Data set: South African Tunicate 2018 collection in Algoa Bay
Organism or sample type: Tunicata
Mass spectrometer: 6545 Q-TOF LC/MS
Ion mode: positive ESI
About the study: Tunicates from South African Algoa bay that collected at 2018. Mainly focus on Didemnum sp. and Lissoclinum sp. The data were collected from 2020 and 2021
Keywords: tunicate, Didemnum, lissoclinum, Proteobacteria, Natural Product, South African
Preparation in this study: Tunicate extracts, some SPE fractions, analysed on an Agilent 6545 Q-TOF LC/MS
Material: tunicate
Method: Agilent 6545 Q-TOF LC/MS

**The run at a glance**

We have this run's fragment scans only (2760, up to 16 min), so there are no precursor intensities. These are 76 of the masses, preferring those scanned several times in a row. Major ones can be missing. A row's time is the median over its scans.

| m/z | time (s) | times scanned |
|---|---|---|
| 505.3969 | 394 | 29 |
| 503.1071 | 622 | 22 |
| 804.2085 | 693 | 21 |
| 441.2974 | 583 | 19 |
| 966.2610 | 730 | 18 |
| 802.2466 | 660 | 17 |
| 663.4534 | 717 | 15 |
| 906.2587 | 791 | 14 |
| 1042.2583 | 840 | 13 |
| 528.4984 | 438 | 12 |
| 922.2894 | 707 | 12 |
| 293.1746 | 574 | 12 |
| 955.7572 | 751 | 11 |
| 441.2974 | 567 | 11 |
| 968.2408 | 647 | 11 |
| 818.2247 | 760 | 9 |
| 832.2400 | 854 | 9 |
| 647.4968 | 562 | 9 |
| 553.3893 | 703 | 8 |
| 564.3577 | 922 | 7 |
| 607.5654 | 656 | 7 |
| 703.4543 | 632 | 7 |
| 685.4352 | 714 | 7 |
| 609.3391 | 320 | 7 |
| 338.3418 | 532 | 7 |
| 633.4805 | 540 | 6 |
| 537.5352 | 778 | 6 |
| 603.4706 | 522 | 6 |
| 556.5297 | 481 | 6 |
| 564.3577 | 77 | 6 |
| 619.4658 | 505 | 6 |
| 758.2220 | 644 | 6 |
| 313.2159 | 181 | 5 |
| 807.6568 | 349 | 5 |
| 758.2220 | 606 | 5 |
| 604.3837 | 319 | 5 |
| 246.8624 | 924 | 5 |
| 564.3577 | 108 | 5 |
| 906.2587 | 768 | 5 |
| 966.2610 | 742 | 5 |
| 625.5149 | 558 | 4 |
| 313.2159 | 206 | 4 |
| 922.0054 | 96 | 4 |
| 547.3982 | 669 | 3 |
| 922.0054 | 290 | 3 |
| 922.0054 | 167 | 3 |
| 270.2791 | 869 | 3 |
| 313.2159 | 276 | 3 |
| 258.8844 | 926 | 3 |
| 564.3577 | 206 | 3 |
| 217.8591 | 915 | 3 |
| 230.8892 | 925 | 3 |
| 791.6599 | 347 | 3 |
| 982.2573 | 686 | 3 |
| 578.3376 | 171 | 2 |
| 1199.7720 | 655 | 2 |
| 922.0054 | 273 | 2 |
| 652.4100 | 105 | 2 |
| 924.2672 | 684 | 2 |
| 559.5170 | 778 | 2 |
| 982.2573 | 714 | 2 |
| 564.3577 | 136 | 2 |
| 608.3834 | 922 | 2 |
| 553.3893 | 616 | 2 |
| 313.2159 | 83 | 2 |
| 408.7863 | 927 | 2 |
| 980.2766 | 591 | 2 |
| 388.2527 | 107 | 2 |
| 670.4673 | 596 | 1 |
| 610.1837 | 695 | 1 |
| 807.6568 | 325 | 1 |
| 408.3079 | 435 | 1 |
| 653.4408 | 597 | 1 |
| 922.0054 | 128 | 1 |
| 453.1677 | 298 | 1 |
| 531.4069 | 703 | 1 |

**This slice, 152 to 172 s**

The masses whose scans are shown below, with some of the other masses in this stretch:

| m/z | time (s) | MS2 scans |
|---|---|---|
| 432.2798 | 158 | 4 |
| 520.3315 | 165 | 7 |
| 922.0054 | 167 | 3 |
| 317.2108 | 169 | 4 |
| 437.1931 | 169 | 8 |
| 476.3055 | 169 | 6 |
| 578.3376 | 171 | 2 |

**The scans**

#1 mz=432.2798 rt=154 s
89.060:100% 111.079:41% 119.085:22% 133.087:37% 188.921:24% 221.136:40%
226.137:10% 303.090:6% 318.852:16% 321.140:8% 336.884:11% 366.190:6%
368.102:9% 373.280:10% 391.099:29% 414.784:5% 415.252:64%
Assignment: Best ion formula, uncertain: C18H42NO10+. This scan alone may not settle the call.

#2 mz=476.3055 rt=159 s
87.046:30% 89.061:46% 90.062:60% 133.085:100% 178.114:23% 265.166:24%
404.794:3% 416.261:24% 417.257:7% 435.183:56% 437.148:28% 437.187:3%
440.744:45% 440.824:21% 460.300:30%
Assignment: Likely decaethylene glycol, OCCOCCOCCOCCOCCOCCOCCOCCOCCOCCO (C20H42O11, [M+NH4]+). Much of the strong signal is not assigned to this ion.

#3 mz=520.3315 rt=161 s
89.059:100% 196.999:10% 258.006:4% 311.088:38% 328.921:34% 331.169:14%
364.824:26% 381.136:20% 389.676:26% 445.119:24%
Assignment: Likely undecaethylene glycol, OCCOCCOCCOCCOCCOCCOCCOCCOCCOCCOCCO (C22H46O12, [M+NH4]+). Much of the strong signal is not assigned to this ion.

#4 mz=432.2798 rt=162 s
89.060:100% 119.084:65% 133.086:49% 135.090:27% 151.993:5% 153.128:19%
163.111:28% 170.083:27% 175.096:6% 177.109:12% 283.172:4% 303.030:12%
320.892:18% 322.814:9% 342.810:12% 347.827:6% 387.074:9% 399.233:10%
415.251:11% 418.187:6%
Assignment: Likely Nonaethylene glycol, OCCOCCOCCOCCOCCOCCOCCOCCOCCO (C18H38O10, [M+NH4]+). Estimated probability 0.71. Class: Organooxygen compounds. This scan alone may not settle the call.
Possible structures for C18H38O10 [M+NH4]+ (probability): Nonaethylene glycol, OCCOCCOCCOCCOCCOCCOCCOCCOCCO, p=0.71 | none of these, p=0.29
Peak formulas, by exact mass: 89.060 C4H9O2+ (piece *CCOCCO) | 133.086 C6H13O3+ (piece *CCOCCOCCO) | 153.128 C10H17O+ | 163.111 C11H15O+ | 175.096 C8H15O4+

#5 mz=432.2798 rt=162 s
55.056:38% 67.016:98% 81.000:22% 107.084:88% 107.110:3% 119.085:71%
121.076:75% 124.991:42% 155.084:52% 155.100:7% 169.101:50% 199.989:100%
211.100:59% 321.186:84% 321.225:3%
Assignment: Best ion formula, uncertain: C18H42NO10+. This scan alone may not settle the call. Much of the strong signal is not assigned to this ion.

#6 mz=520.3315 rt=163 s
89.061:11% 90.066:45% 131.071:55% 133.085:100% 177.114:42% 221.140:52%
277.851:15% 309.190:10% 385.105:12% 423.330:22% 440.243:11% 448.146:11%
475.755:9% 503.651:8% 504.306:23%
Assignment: Best ion formula, uncertain: C22H50NO12+. Estimated probability 0.78. Class: Organooxygen compounds.
Peak formulas, by exact mass: 131.071 C6H11O3+ | 133.085 C6H13O3+ | 177.114 C11H15NO+• | 221.140 C13H19NO2+•

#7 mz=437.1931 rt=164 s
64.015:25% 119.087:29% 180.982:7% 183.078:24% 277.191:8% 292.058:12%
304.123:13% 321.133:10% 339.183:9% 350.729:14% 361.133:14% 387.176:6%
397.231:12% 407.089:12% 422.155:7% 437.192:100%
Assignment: Best ion formula, uncertain: C24H30NaO6+. This scan alone may not settle the call.

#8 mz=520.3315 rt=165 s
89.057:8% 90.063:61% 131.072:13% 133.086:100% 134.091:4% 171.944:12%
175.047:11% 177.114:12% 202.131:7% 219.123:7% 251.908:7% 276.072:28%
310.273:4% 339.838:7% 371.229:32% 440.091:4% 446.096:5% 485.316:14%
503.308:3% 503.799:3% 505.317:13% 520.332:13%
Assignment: Likely undecaethylene glycol, OCCOCCOCCOCCOCCOCCOCCOCCOCCOCCOCCO (C22H46O12, [M+NH4]+). Estimated probability 0.87. Class: Organooxygen compounds.
Possible structures for C22H46O12 [M+NH4]+ (probability): undecaethylene glycol, OCCOCCOCCOCCOCCOCCOCCOCCOCCOCCOCCO, p=0.87 | none of these, p=0.13
Peak formulas, by exact mass: 133.086 C6H13O3+ (piece *CCOCCOCCO) | 177.114 C11H15NO+• | 219.123 C10H19O5+ | 371.229 C16H35O9+ (piece *OCCOCCOCCOCCOCCOCCOCCOCCO) | 520.332 precursor

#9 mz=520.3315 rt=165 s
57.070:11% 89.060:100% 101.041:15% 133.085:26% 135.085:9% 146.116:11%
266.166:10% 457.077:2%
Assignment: Likely undecaethylene glycol, OCCOCCOCCOCCOCCOCCOCCOCCOCCOCCOCCO (C22H46O12, [M+NH4]+). Estimated probability 0.83.
Possible structures for C22H46O12 [M+NH4]+ (probability): undecaethylene glycol, OCCOCCOCCOCCOCCOCCOCCOCCOCCOCCOCCO, p=0.83 | none of these, p=0.17
Peak formulas, by exact mass: 57.070 C4H9+ | 89.060 C4H9O2+ (piece *CCOCCO) | 133.085 C6H13O3+ (piece *CCOCCOCCO) | 266.166 C19H22O+•

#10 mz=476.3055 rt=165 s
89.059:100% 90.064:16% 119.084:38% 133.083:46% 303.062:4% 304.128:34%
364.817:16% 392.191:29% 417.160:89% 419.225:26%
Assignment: Likely decaethylene glycol, OCCOCCOCCOCCOCCOCCOCCOCCOCCOCCO (C20H42O11, [M+NH4]+). Much of the strong signal is not assigned to this ion.

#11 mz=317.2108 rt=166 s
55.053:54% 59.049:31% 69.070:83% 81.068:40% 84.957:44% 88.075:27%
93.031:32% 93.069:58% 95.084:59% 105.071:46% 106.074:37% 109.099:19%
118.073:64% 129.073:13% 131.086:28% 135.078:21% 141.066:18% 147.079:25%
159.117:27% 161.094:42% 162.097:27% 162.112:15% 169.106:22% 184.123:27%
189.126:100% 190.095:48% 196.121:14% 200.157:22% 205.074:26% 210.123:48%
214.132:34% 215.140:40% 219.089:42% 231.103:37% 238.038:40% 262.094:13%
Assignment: The ion is C20H29O3+. Much of the strong signal is not assigned to this ion.

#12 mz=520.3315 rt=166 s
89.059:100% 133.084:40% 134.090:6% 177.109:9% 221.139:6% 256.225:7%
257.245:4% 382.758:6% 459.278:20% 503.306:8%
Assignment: Likely undecaethylene glycol, OCCOCCOCCOCCOCCOCCOCCOCCOCCOCCOCCO (C22H46O12, [M+NH4]+). Estimated probability 0.75. Class: Organooxygen compounds.
Possible structures for C22H46O12 [M+NH4]+ (probability): undecaethylene glycol, OCCOCCOCCOCCOCCOCCOCCOCCOCCOCCOCCO, p=0.75 | none of these, p=0.25
Peak formulas, by exact mass: 89.059 C4H9O2+ (piece *CCOCCO) | 221.139 C10H21O5+ (piece *CCOCCOCCOCCOCCO) | 459.278 C20H43O11+ (piece *OCCOCCOCCOCCOCCOCCOCCOCCOCCOCCO) | 503.306 C22H47O12+ (NH3 lost)

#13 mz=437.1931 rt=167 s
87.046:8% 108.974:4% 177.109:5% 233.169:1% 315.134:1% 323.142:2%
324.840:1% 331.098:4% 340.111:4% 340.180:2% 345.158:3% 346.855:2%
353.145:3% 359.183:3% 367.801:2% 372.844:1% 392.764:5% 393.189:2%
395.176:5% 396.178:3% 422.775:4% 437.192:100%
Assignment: Best ion formula, uncertain: C24H30NaO6+. This scan alone may not settle the call.

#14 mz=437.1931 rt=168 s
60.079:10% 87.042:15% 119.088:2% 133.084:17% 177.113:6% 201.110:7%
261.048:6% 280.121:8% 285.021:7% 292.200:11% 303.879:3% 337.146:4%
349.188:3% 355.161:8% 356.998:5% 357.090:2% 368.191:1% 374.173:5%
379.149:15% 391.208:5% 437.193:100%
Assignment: Best ion formula, uncertain: C24H30NaO6+. This scan alone may not settle the call.

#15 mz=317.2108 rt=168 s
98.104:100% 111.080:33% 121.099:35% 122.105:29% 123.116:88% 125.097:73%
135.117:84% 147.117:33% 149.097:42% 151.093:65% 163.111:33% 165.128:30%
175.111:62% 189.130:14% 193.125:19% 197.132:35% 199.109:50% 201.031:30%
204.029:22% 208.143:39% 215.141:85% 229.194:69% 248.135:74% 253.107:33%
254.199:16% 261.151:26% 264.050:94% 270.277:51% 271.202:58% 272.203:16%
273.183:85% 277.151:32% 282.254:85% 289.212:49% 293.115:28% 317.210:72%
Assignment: Best ion formula, uncertain: C20H29O3+. Much of the strong signal is not assigned to this ion.

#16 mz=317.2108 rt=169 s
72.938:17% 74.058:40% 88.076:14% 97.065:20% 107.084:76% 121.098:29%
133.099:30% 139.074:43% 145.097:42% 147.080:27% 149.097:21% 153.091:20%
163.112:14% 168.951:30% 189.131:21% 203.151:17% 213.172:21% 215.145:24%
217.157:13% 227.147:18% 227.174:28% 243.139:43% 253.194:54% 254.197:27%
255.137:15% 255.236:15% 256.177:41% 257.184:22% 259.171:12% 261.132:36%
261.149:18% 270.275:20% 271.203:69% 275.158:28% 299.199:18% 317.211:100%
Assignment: The ion is C20H29O3+.

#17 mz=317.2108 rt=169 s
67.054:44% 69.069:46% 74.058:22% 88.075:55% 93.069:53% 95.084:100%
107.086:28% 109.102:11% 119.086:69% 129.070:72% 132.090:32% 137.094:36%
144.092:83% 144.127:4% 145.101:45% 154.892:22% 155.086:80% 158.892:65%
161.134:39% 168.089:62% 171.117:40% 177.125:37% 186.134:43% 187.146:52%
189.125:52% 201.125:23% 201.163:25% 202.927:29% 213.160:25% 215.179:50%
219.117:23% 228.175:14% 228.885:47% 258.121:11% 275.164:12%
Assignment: Best ion formula, uncertain: C20H29O3+. Much of the strong signal is not assigned to this ion.

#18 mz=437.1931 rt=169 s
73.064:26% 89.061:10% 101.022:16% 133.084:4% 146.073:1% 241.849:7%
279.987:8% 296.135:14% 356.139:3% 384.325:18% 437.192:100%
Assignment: Best ion formula, uncertain: C24H30NaO6+. This scan alone may not settle the call.

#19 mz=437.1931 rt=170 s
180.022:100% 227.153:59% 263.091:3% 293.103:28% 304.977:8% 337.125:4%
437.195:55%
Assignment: Best ion formula, uncertain: C24H30NaO6+. This scan alone may not settle the call.

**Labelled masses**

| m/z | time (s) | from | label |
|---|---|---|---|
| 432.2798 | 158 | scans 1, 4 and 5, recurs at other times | likely Nonaethylene glycol, C18H38O10 [M+NH4]+, usually a lab contaminant (perhaps background, or a peak's tail) |
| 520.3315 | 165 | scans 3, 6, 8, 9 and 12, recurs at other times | likely undecaethylene glycol, C22H46O12 [M+NH4]+ (the spectrum may be mixed), usually a lab contaminant (perhaps background, or a peak's tail) |
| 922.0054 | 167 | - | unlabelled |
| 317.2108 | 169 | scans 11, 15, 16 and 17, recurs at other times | probably C20H29O3+ (the spectrum may be mixed) (perhaps background, or a peak's tail) |
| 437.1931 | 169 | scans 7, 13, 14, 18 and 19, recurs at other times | tentatively C24H30NaO6+ (perhaps background, or a peak's tail) |
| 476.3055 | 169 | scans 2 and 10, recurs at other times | likely decaethylene glycol, C20H42O11 [M+NH4]+ (the spectrum may be mixed), usually a lab contaminant (perhaps background, or a peak's tail) |
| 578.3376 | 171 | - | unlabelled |